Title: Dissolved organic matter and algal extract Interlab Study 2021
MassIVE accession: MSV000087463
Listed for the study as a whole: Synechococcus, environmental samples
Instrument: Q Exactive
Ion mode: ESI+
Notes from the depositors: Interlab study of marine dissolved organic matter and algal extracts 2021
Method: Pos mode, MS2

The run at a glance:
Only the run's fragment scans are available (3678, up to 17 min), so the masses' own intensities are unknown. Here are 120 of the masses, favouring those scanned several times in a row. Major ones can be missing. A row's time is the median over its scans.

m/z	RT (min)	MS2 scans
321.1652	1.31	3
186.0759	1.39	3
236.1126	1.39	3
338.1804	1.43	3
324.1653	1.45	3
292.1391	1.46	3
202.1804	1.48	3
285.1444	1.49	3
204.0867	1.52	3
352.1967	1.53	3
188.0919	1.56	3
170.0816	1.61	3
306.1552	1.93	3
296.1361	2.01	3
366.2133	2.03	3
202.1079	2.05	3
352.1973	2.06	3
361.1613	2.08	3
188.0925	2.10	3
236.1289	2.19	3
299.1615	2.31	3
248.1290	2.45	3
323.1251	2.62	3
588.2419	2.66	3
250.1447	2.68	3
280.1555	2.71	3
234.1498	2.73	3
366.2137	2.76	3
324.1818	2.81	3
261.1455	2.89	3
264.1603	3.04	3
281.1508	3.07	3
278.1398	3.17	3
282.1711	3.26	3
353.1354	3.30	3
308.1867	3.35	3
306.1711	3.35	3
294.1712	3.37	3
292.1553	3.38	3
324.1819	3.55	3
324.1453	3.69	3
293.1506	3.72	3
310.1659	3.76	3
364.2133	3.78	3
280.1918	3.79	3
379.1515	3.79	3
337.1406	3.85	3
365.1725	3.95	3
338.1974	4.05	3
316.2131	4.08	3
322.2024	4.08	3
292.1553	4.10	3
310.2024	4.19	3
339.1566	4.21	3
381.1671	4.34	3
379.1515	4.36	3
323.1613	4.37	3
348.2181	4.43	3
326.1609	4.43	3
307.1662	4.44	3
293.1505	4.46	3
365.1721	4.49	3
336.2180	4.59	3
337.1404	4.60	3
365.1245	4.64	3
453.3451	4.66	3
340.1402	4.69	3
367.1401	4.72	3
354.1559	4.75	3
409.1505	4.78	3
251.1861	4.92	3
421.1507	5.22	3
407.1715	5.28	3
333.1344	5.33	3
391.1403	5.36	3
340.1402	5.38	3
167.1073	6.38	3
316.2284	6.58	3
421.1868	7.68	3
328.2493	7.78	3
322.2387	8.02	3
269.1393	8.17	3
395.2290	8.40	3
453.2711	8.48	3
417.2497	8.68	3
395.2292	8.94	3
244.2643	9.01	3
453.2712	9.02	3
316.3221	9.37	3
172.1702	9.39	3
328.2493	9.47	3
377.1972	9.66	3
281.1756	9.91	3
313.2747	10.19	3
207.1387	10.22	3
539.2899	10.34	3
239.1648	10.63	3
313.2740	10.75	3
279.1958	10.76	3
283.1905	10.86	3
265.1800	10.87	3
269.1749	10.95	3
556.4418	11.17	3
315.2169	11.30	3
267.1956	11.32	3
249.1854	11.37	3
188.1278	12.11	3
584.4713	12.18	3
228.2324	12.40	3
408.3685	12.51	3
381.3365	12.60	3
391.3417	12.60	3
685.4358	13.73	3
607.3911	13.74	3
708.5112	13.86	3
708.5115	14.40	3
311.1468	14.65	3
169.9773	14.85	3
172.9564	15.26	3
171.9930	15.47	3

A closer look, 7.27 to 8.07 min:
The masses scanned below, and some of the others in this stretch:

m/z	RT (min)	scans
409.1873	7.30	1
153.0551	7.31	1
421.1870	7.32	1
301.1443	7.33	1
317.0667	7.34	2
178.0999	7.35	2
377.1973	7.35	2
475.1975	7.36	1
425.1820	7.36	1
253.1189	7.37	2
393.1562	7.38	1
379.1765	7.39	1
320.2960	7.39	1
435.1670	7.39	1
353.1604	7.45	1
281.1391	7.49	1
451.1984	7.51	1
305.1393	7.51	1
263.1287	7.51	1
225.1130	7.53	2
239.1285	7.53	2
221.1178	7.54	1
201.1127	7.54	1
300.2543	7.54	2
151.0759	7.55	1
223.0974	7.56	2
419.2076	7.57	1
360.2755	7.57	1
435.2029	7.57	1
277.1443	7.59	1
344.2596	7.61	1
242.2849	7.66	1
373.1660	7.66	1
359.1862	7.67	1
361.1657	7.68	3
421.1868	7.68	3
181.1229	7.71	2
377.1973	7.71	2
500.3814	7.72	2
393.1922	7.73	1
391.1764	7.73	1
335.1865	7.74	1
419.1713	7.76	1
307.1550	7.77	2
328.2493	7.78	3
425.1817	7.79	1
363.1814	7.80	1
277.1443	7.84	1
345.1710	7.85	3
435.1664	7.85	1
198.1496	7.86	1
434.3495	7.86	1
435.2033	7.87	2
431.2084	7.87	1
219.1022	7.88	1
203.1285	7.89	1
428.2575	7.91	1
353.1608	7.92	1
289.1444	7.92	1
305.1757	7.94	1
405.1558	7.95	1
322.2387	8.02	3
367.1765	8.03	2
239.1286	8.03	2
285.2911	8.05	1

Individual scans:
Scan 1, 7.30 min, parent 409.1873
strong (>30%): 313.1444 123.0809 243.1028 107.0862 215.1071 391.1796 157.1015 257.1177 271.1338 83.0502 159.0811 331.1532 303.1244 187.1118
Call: Tentative composition C21H29O8+.
Annotated peaks: m/z 83.0502 C5H7O+; m/z 107.0862 C8H11+; m/z 157.1015 C12H13+; m/z 159.0811 C11H11O+; m/z 187.1118 C13H15O+; m/z 215.1071 C14H15O2+ (C7H14O6 lost); m/z 243.1028 C15H15O3+ (C6H14O5 lost); m/z 257.1177 C16H17O3+ (C5H12O5 lost); m/z 271.1338 C17H19O3+ (C4H10O5 lost); m/z 303.1244 C17H19O5+ (C4H10O3 lost); m/z 313.1444 C19H21O4+; m/z 331.1532 C19H23O5+ (C2H6O3 lost); m/z 391.1796 C21H27O7+ (H2O lost)

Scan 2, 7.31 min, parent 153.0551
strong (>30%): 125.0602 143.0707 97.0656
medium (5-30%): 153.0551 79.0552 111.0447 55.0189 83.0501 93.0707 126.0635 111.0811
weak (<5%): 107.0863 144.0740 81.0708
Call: The ion is C8H9O3+.
Annotated peaks: m/z 55.0189 C3H3O+ (C5H6O2 lost); m/z 79.0552 C6H7+ (C2H2O3 lost); m/z 83.0501 C5H7O+ (C3H2O2 lost); m/z 97.0656 C6H9O+ (C2O2 lost); m/z 111.0447 C6H7O2+ (C2H2O lost); m/z 125.0602 C7H9O2+ (CO lost); m/z 153.0551 C8H9O3+ precursor

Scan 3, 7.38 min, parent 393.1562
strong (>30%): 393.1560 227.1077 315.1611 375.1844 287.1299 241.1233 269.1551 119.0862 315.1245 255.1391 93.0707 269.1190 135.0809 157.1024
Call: The ion is C20H25O8+.
Annotated peaks: m/z 93.0707 C7H9+; m/z 119.0862 C9H11+; m/z 135.0809 C9H11O+; m/z 157.1024 C12H13+; m/z 227.1077 C15H15O2+ (C5H10O6 lost); m/z 241.1233 C16H17O2+ (C4H8O6 lost); m/z 255.1391 C17H19O2+ (C3H6O6 lost); m/z 269.1190 C17H17O3+ (C3H8O5 lost); m/z 269.1551 C18H21O2+ (C2H4O6 lost); m/z 287.1299 C17H19O4+ (C3H6O4 lost); m/z 315.1245 C18H19O5+ (C2H6O3 lost); m/z 315.1611 C19H23O4+ (CH2O4 lost); m/z 393.1560 C20H25O8+ precursor

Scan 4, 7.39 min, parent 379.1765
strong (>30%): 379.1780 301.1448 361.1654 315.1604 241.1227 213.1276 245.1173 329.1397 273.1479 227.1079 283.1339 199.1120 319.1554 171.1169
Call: Likely formula C20H26O7 ([M+H]+, ion C20H27O7+).
Annotated peaks: m/z 171.1169 C13H15+; m/z 199.1120 C14H15O+ (C6H12O6 lost); m/z 213.1276 C15H17O+ (C5H10O6 lost); m/z 227.1079 C15H15O2+ (C5H12O5 lost); m/z 241.1227 C16H17O2+ (C4H10O5 lost); m/z 245.1173 C15H17O3+ (C5H10O4 lost); m/z 273.1479 C17H21O3+ (C3H6O4 lost); m/z 283.1339 C18H19O3+; m/z 301.1448 C18H21O4+ (C2H6O3 lost); m/z 315.1604 C19H23O4+ (CH2O2 + H2O lost); m/z 319.1554 C18H23O5+ (C2H4O2 lost); m/z 329.1397 C19H21O5+; m/z 361.1654 C20H25O6+ (H2O lost); m/z 379.1780 C20H27O7+ precursor

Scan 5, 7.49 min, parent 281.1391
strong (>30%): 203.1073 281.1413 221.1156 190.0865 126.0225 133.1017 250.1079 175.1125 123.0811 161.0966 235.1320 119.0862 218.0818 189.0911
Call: The ion is C15H21O5+.
Annotated peaks: m/z 119.0862 C9H11+ (C6H10O5 lost); m/z 161.0966 C11H13O+ (C4H8O4 lost); m/z 175.1125 C12H15O+ (C3H6O4 lost); m/z 189.0911 C12H13O2+ (C3H8O3 lost); m/z 203.1073 C13H15O2+ (C2H6O3 lost); m/z 281.1413 C15H21O5+ precursor

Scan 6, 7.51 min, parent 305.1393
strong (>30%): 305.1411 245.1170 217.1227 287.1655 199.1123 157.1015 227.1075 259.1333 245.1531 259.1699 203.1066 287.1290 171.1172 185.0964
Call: The ion is C17H21O5+.
Annotated peaks: m/z 157.1015 C12H13+ (C5H8O5 lost); m/z 171.1172 C13H15+ (C4H6O5 lost); m/z 185.0964 C13H13O+ (C4H8O4 lost); m/z 199.1123 C14H15O+ (C3H6O4 lost); m/z 203.1066 C13H15O2+ (C4H6O3 lost); m/z 217.1227 C14H17O2+ (C3H4O3 lost); m/z 227.1075 C15H15O2+ (C2H6O3 lost); m/z 245.1170 C15H17O3+ (C2H4O2 lost); m/z 259.1333 C16H19O3+ (CH2O2 lost); m/z 287.1290 C17H19O4+ (H2O lost); m/z 305.1411 C17H21O5+ precursor

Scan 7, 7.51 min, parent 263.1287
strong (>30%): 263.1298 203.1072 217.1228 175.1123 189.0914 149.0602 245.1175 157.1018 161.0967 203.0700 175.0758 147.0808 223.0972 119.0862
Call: The ion is C15H19O4+.
Annotated peaks: m/z 119.0862 C9H11+ (C6H8O4 lost); m/z 147.0808 C10H11O+ (C5H8O3 lost); m/z 149.0602 C9H9O2+ (C6H10O2 lost); m/z 157.1018 C12H13+ (C3H6O4 lost); m/z 161.0967 C11H13O+ (C4H6O3 lost); m/z 175.0758 C11H11O2+ (C4H8O2 lost); m/z 175.1123 C12H15O+ (C3H4O3 lost); m/z 189.0914 C12H13O2+ (C3H6O2 lost); m/z 203.0700 C12H11O3+ (C3H8O lost); m/z 203.1072 C13H15O2+ (C2H4O2 lost); m/z 217.1228 C14H17O2+ (CH2O2 lost); m/z 223.0972 C12H15O4+ (C3H4 lost); m/z 245.1175 C15H17O3+ (H2O lost); m/z 263.1298 C15H19O4+ precursor

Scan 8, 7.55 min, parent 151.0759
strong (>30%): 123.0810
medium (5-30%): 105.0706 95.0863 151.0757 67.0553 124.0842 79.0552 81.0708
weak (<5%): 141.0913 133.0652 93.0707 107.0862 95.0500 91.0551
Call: The ion is C9H11O2+.
Annotated peaks: m/z 67.0553 C5H7+ (C4H4O2 lost); m/z 79.0552 C6H7+ (C3H4O2 lost); m/z 81.0708 C6H9+ (C3H2O2 lost); m/z 95.0863 C7H11+ (C2O2 lost); m/z 105.0706 C8H9+ (CH2O2 lost); m/z 151.0757 C9H11O2+ precursor

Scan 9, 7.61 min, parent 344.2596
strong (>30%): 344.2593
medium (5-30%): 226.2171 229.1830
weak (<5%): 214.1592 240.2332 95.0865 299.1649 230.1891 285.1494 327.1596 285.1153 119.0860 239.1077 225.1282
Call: The ion is C22H34NO2+.
Annotated peaks: m/z 95.0865 C7H11+; m/z 119.0860 C9H11+; m/z 214.1592 C15H20N+ (C7H14O2 lost); m/z 226.2171 C14H28NO+ (C8H6O lost); m/z 229.1830 C16H23N+•; m/z 240.2332 C15H30NO+ (C7H4O lost); m/z 344.2593 C22H34NO2+ precursor

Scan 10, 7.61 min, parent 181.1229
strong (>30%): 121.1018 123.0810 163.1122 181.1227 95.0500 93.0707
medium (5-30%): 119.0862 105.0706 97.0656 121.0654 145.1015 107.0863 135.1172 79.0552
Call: The ion is C11H17O2+.
Annotated peaks: m/z 79.0552 C6H7+ (C5H10O2 lost); m/z 93.0707 C7H9+ (C4H8O2 lost); m/z 95.0500 C6H7O+ (C5H10O lost); m/z 97.0656 C6H9O+ (C5H8O lost); m/z 105.0706 C8H9+ (C3H8O2 lost); m/z 107.0863 C8H11+ (C3H6O2 lost); m/z 119.0862 C9H11+ (C2H6O2 lost); m/z 121.0654 C8H9O+ (C3H8O lost); m/z 135.1172 C10H15+ (CH2O2 lost); m/z 145.1015 C11H13+ (2 H2O lost); m/z 163.1122 C11H15O+ (H2O lost); m/z 181.1227 C11H17O2+ precursor

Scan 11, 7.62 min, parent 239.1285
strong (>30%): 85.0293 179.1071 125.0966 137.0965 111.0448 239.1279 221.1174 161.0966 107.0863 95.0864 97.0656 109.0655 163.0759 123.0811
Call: Likely formula C13H18O4 ([M+H]+, ion C13H19O4+).
Annotated peaks: m/z 85.0293 C4H5O2+ (C9H14O2 lost); m/z 95.0864 C7H11+ (C6H8O4 lost); m/z 97.0656 C6H9O+ (C7H10O3 lost); m/z 107.0863 C8H11+ (C5H8O4 lost); m/z 109.0655 C7H9O+ (C6H10O3 lost); m/z 111.0448 C6H7O2+ (C7H12O2 lost); m/z 125.0966 C8H13O+ (C5H6O3 lost); m/z 137.0965 C9H13O+ (C4H6O3 lost); m/z 161.0966 C11H13O+ (C2H6O3 lost); m/z 163.0759 C10H11O2+ (C3H8O2 lost); m/z 179.1071 C11H15O2+ (C2H4O2 lost); m/z 221.1174 C13H17O3+ (H2O lost); m/z 239.1279 C13H19O4+ precursor

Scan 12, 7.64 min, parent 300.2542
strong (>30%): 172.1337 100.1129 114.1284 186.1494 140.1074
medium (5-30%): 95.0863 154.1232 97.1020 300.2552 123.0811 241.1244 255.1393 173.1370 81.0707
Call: Tentative composition C17H34NO3+.
Annotated peaks: m/z 81.0707 C6H9+; m/z 95.0863 C7H11+; m/z 97.1020 C7H13+; m/z 100.1129 C6H14N+; m/z 114.1284 C7H16N+ (C10H18O3 lost); m/z 140.1074 C8H14NO+ (C9H20O2 lost); m/z 154.1232 C9H16NO+ (C8H18O2 lost); m/z 172.1337 C9H18NO2+ (C8H16O lost); m/z 186.1494 C10H20NO2+ (C7H14O lost); m/z 300.2552 C17H34NO3+ precursor

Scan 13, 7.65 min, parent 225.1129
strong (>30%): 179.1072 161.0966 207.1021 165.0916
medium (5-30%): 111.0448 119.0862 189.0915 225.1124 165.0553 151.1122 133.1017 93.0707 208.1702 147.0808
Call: Likely formula C12H16O4 ([M+H]+, ion C12H17O4+).
Annotated peaks: m/z 93.0707 C7H9+ (C5H8O4 lost); m/z 111.0448 C6H7O2+ (C6H10O2 lost); m/z 119.0862 C9H11+ (C3H6O4 lost); m/z 147.0808 C10H11O+ (C2H6O3 lost); m/z 151.1122 C10H15O+ (C2H2O3 lost); m/z 161.0966 C11H13O+ (CH2O2 + H2O lost); m/z 165.0553 C9H9O3+ (C3H8O lost); m/z 165.0916 C10H13O2+ (C2H4O2 lost); m/z 179.1072 C11H15O2+ (CH2O2 lost); m/z 189.0915 C12H13O2+ (2 H2O lost); m/z 207.1021 C12H15O3+ (H2O lost); m/z 225.1124 C12H17O4+ precursor

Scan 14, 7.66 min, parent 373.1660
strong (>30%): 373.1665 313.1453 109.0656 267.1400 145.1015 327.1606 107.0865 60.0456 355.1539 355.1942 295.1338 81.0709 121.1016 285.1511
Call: The ion is C21H25O6+.
Annotated peaks: m/z 81.0709 C6H9+; m/z 107.0865 C8H11+; m/z 109.0656 C7H9O+; m/z 145.1015 C11H13+; m/z 267.1400 C18H19O2+ (C3H6O4 lost); m/z 285.1511 C18H21O3+ (C3H4O3 lost); m/z 295.1338 C19H19O3+ (C2H6O3 lost); m/z 313.1453 C19H21O4+ (C2H4O2 lost); m/z 327.1606 C20H23O4+ (CH2O2 lost); m/z 355.1539 C21H23O5+ (H2O lost); m/z 373.1665 C21H25O6+ precursor

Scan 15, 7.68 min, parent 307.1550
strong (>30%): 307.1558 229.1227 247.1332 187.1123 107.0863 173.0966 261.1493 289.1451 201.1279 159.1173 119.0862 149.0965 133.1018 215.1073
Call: Likely formula C17H22O5 ([M+H]+, ion C17H23O5+).
Annotated peaks: m/z 107.0863 C8H11+; m/z 119.0862 C9H11+ (C8H12O5 lost); m/z 149.0965 C10H13O+ (C7H10O4 lost); m/z 159.1173 C12H15+ (C5H8O5 lost); m/z 173.0966 C12H13O+ (C5H10O4 lost); m/z 187.1123 C13H15O+ (C4H8O4 lost); m/z 201.1279 C14H17O+ (C3H6O4 lost); m/z 215.1073 C14H15O2+ (C3H8O3 lost); m/z 229.1227 C15H17O2+ (C2H6O3 lost); m/z 247.1332 C15H19O3+ (C2H4O2 lost); m/z 261.1493 C16H21O3+ (CH2O2 lost); m/z 289.1451 C17H21O4+ (H2O lost); m/z 307.1558 C17H23O5+ precursor

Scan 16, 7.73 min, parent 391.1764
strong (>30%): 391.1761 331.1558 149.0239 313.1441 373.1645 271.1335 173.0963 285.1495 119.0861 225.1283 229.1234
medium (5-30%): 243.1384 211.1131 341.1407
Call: Likely formula C21H26O7 ([M+H]+, ion C21H27O7+).
Annotated peaks: m/z 119.0861 C9H11+; m/z 149.0239 C8H5O3+; m/z 173.0963 C12H13O+; m/z 211.1131 C15H15O+ (C6H12O6 lost); m/z 225.1283 C16H17O+ (C5H10O6 lost); m/z 229.1234 C15H17O2+ (C6H10O5 lost); m/z 243.1384 C16H19O2+ (C5H8O5 lost); m/z 271.1335 C17H19O3+ (C4H8O4 lost); m/z 285.1495 C18H21O3+ (C3H6O4 lost); m/z 313.1441 C19H21O4+ (C2H6O3 lost); m/z 331.1558 C19H23O5+ (C2H4O2 lost); m/z 341.1407 C20H21O5+; m/z 373.1645 C21H25O6+ (H2O lost); m/z 391.1761 C21H27O7+ precursor

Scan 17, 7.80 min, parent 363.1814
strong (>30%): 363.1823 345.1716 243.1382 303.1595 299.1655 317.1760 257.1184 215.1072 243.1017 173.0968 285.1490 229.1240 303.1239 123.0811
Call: The ion is C20H27O6+.
Annotated peaks: m/z 173.0968 C12H13O+ (C8H14O5 lost); m/z 215.1072 C14H15O2+ (C6H12O4 lost); m/z 229.1240 C15H17O2+ (C5H10O4 lost); m/z 243.1017 C15H15O3+ (C5H12O3 lost); m/z 243.1382 C16H19O2+ (C4H8O4 lost); m/z 257.1184 C16H17O3+ (C4H10O3 lost); m/z 285.1490 C18H21O3+ (C2H6O3 lost); m/z 299.1655 C19H23O3+ (CH2O2 + H2O lost); m/z 303.1239 C17H19O5+ (C3H8O lost); m/z 303.1595 C18H23O4+ (C2H4O2 lost); m/z 317.1760 C19H25O4+ (CH2O2 lost); m/z 345.1716 C20H25O5+ (H2O lost); m/z 363.1823 C20H27O6+ precursor

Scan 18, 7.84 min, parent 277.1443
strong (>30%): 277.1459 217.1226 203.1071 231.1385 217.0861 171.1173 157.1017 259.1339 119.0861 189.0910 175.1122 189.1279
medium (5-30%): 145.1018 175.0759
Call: The ion is C16H21O4+.
Annotated peaks: m/z 119.0861 C9H11+ (C7H10O4 lost); m/z 145.1018 C11H13+ (C5H8O4 lost); m/z 157.1017 C12H13+ (C4H8O4 lost); m/z 171.1173 C13H15+ (C3H6O4 lost); m/z 175.0759 C11H11O2+ (C5H10O2 lost); m/z 175.1122 C12H15O+ (C4H6O3 lost); m/z 189.0910 C12H13O2+ (C4H8O2 lost); m/z 189.1279 C13H17O+ (C3H4O3 lost); m/z 203.1071 C13H15O2+ (C3H6O2 lost); m/z 217.0861 C13H13O3+ (C3H8O lost); m/z 217.1226 C14H17O2+ (C2H4O2 lost); m/z 231.1385 C15H19O2+ (CH2O2 lost); m/z 259.1339 C16H19O3+ (H2O lost); m/z 277.1459 C16H21O4+ precursor

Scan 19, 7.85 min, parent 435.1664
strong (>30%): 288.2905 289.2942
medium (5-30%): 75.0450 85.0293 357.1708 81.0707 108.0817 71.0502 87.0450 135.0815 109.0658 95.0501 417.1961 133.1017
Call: Small ions: 135.0815 C9H11O+, 109.0658 C7H9O+, 108.0817 C7H10N+, 95.0501 C6H7O+, 87.0450 C4H7O2+, 85.0293 C4H5O2+, 81.0707 C6H9+, 75.0450 C3H7O2+, 71.0502 C4H7O+. Formula: undetermined. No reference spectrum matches.

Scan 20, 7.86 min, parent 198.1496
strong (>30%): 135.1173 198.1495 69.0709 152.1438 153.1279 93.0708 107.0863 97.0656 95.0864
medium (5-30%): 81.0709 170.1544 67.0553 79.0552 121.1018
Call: The ion is C11H20NO2+.
Annotated peaks: m/z 67.0553 C5H7+ (C6H13NO2 lost); m/z 69.0709 C5H9+ (C6H11NO2 lost); m/z 79.0552 C6H7+ (C5H13NO2 lost); m/z 81.0709 C6H9+ (C5H11NO2 lost); m/z 93.0708 C7H9+ (C4H11NO2 lost); m/z 95.0864 C7H11+ (C4H9NO2 lost); m/z 97.0656 C6H9O+ (C5H11NO lost); m/z 107.0863 C8H11+ (C3H9NO2 lost); m/z 135.1173 C10H15+ (CH5NO2 lost); m/z 152.1438 C10H18N+ (CH2O2 lost); m/z 153.1279 C10H17O+ (CH3NO lost); m/z 170.1544 C10H20NO+ (CO lost); m/z 198.1495 C11H20NO2+ precursor

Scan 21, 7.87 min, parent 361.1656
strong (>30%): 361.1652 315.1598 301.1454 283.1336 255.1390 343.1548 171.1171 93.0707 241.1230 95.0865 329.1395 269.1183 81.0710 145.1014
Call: The ion is C20H25O6+.
Annotated peaks: m/z 81.0710 C6H9+; m/z 93.0707 C7H9+; m/z 95.0865 C7H11+; m/z 145.1014 C11H13+; m/z 171.1171 C13H15+ (C7H10O6 lost); m/z 241.1230 C16H17O2+ (C4H8O4 lost); m/z 255.1390 C17H19O2+ (C3H6O4 lost); m/z 269.1183 C17H17O3+ (C3H8O3 lost); m/z 283.1336 C18H19O3+ (C2H6O3 lost); m/z 301.1454 C18H21O4+ (C2H4O2 lost); m/z 315.1598 C19H23O4+ (CH2O2 lost); m/z 329.1395 C19H21O5+ (CH4O lost); m/z 343.1548 C20H23O5+ (H2O lost); m/z 361.1652 C20H25O6+ precursor

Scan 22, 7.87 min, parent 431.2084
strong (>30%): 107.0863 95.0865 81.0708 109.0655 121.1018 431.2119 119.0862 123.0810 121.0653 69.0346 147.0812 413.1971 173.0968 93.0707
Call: Likely formula C24H30O7 ([M+H]+, ion C24H31O7+).
Annotated peaks: m/z 69.0346 C4H5O+; m/z 81.0708 C6H9+; m/z 93.0707 C7H9+; m/z 95.0865 C7H11+; m/z 107.0863 C8H11+; m/z 109.0655 C7H9O+; m/z 119.0862 C9H11+; m/z 121.0653 C8H9O+; m/z 147.0812 C10H11O+; m/z 173.0968 C12H13O+; m/z 413.1971 C24H29O6+ (H2O lost); m/z 431.2119 C24H31O7+ precursor

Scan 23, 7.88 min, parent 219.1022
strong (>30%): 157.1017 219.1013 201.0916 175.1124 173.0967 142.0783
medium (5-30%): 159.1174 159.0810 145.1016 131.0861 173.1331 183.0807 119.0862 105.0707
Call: The ion is C13H15O3+.
Annotated peaks: m/z 105.0707 C8H9+ (C5H6O3 lost); m/z 119.0862 C9H11+ (C4H4O3 lost); m/z 131.0861 C10H11+ (C3H4O3 lost); m/z 142.0783 C11H10+•; m/z 145.1016 C11H13+ (C2H2O3 lost); m/z 157.1017 C12H13+ (CH2O3 lost); m/z 159.0810 C11H11O+ (C2H4O2 lost); m/z 173.0967 C12H13O+ (CH2O2 lost); m/z 175.1124 C12H15O+ (CO2 lost); m/z 183.0807 C13H11O+ (2 H2O lost); m/z 201.0916 C13H13O2+ (H2O lost); m/z 219.1013 C13H15O3+ precursor

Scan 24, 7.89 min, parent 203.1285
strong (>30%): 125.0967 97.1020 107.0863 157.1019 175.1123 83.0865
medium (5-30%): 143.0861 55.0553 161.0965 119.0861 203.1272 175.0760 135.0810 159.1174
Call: Likely formula C10H18O4 ([M+H]+, ion C10H19O4+).
Annotated peaks: m/z 55.0553 C4H7+ (C6H12O4 lost); m/z 83.0865 C6H11+ (C4H8O4 lost); m/z 97.1020 C7H13+ (C3H6O4 lost); m/z 107.0863 C8H11+; m/z 119.0861 C9H11+; m/z 125.0967 C8H13O+ (C2H6O3 lost); m/z 135.0810 C9H11O+; m/z 203.1272 C10H19O4+ precursor
Candidates for C10H18O4 [M+H]+, with the chance of each: COC(=O)CCCCCCCC(=O)O 0.18; Sebacic acid, O=C(O)CCCCCCCCC(=O)O 0.09; not listed 0.73

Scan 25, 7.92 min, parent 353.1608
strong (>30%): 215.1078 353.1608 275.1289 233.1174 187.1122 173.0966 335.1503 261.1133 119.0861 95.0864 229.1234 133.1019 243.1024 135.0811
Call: Likely formula C18H24O7 ([M+H]+, ion C18H25O7+).
Annotated peaks: m/z 95.0864 C7H11+; m/z 119.0861 C9H11+; m/z 135.0811 C9H11O+; m/z 173.0966 C12H13O+ (C6H12O6 lost); m/z 187.1122 C13H15O+ (C5H10O6 lost); m/z 215.1078 C14H15O2+ (C4H10O5 lost); m/z 229.1234 C15H17O2+ (C3H8O5 lost); m/z 233.1174 C14H17O3+ (C4H8O4 lost); m/z 243.1024 C15H15O3+; m/z 261.1133 C15H17O4+ (C3H8O3 lost); m/z 275.1289 C16H19O4+ (C2H6O3 lost); m/z 335.1503 C18H23O6+ (H2O lost); m/z 353.1608 C18H25O7+ precursor

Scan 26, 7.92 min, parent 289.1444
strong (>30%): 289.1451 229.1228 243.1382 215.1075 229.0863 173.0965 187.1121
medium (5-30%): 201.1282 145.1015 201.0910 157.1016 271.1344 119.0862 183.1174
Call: The ion is C17H21O4+.
Annotated peaks: m/z 119.0862 C9H11+ (C8H10O4 lost); m/z 145.1015 C11H13+ (C6H8O4 lost); m/z 157.1016 C12H13+ (C5H8O4 lost); m/z 173.0965 C12H13O+ (C5H8O3 lost); m/z 183.1174 C14H15+ (C3H6O4 lost); m/z 187.1121 C13H15O+ (C4H6O3 lost); m/z 201.0910 C13H13O2+ (C4H8O2 lost); m/z 201.1282 C14H17O+ (C3H4O3 lost); m/z 215.1075 C14H15O2+ (C3H6O2 lost); m/z 229.0863 C14H13O3+ (C3H8O lost); m/z 229.1228 C15H17O2+ (C2H4O2 lost); m/z 243.1382 C16H19O2+ (CH2O2 lost); m/z 271.1344 C17H19O3+ (H2O lost); m/z 289.1451 C17H21O4+ precursor

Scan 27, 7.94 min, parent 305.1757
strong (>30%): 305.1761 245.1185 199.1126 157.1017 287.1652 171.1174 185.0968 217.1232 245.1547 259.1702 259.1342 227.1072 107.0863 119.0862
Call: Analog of Damsin (C=C1C(=O)OC2C1CCC(C)C1CCC(=O)C12C); mass difference +56.0262, +C3H4O. (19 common, 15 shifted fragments) Formula C18H24O4, [M+H]+. The link is tentative.
Annotated peaks: m/z 107.0863 C8H11+ (C10H14O4 lost); m/z 119.0862 C9H11+ (C9H14O4 lost); m/z 157.1017 C12H13+ (C6H12O4 lost); m/z 171.1174 C13H15+ (C5H10O4 lost); m/z 185.0968 C13H13O+ (C5H12O3 lost); m/z 199.1126 C14H15O+ (C4H10O3 lost); m/z 217.1232 C14H17O2+ (C4H8O2 lost); m/z 227.1072 C15H15O2+; m/z 245.1185 C15H17O3+ (C3H8O lost); m/z 245.1547 C16H21O2+ (C2H4O2 lost); m/z 259.1702 C17H23O2+ (CH2O2 lost); m/z 287.1652 C18H23O3+ (H2O lost); m/z 305.1761 C18H25O4+ precursor

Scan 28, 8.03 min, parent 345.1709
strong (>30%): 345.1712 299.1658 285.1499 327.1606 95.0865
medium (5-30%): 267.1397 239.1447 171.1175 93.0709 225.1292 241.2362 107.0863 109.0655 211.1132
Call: The ion is C20H25O5+.
Annotated peaks: m/z 93.0709 C7H9+; m/z 95.0865 C7H11+; m/z 107.0863 C8H11+; m/z 109.0655 C7H9O+; m/z 171.1175 C13H15+ (C7H10O5 lost); m/z 211.1132 C15H15O+ (C5H10O4 lost); m/z 225.1292 C16H17O+ (C4H8O4 lost); m/z 239.1447 C17H19O+ (C3H6O4 lost); m/z 267.1397 C18H19O2+ (C2H6O3 lost); m/z 285.1499 C18H21O3+ (C2H4O2 lost); m/z 299.1658 C19H23O3+ (CH2O2 lost); m/z 327.1606 C20H23O4+ (H2O lost); m/z 345.1712 C20H25O5+ precursor

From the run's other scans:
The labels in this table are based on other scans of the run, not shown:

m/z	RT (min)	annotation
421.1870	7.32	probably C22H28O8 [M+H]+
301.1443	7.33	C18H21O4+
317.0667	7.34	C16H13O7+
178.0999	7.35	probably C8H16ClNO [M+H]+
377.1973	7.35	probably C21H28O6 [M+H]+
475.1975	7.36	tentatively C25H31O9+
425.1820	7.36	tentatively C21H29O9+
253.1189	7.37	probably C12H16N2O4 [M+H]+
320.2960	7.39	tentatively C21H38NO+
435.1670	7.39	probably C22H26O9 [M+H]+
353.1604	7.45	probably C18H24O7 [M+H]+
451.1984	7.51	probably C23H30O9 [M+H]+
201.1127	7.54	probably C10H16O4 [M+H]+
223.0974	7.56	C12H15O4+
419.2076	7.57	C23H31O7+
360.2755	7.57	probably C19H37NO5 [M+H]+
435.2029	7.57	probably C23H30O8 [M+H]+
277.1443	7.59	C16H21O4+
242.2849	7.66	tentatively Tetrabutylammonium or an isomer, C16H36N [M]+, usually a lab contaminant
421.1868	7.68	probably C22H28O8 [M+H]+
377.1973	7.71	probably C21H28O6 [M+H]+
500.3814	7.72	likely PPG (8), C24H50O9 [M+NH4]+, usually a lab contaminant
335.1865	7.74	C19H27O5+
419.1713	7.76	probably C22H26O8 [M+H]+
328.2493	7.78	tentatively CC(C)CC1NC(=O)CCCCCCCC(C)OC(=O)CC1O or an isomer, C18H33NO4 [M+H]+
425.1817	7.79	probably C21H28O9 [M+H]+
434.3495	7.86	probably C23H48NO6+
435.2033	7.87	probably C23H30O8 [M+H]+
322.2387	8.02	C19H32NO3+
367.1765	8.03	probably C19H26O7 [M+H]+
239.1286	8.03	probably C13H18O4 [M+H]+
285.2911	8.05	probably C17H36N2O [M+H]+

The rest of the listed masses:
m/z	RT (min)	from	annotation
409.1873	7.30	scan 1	tentatively C21H29O8+
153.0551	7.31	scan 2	C8H9O3+
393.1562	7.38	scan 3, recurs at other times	C20H25O8+ (perhaps background, or a peak's tail)
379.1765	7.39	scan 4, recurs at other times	probably C20H26O7 [M+H]+ (perhaps background, or a peak's tail)
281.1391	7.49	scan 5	C15H21O5+
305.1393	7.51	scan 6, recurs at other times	C17H21O5+ (perhaps background, or a peak's tail)
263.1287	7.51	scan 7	C15H19O4+
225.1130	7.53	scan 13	probably C12H16O4 [M+H]+
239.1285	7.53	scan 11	probably C13H18O4 [M+H]+
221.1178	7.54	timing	probably [M+H-H2O]+ of the molecule that gives 239.1285 (C13H18O4)
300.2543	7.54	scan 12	tentatively C17H34NO3+
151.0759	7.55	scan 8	C9H11O2+
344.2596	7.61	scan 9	C22H34NO2+
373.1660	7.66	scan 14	C21H25O6+
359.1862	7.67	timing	probably [M+H-H2O]+ of the molecule that gives 377.1973 (C21H28O6)
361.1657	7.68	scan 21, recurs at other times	C20H25O6+ (perhaps background, or a peak's tail)
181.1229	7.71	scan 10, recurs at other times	C11H17O2+ (perhaps background, or a peak's tail)
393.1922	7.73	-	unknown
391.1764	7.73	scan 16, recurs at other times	probably C21H26O7 [M+H]+ (perhaps background, or a peak's tail)
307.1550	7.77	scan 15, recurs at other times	probably C17H22O5 [M+H]+ (perhaps background, or a peak's tail)
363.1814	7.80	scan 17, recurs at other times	C20H27O6+ (perhaps background, or a peak's tail)
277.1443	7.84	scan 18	C16H21O4+
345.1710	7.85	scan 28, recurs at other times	C20H25O5+ (perhaps background, or a peak's tail)
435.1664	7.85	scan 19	unknown
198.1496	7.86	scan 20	C11H20NO2+
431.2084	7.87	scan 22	probably C24H30O7 [M+H]+
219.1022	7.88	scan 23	C13H15O3+
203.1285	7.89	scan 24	probably C10H18O4 [M+H]+
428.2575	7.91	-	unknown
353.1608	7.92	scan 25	probably C18H24O7 [M+H]+
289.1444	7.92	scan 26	C17H21O4+
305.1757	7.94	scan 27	probably C18H24O4 [M+H]+
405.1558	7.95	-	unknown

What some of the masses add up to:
- At 7.53 min, 2 masses probably come from one molecule, C13H18O4: 239.1285 [M+H]+ and 221.1178 [M+H-H2O]+.
- At 7.71 min, 2 masses probably come from one molecule, C21H28O6: 377.1973 [M+H]+ and 359.1862 [M+H-H2O]+.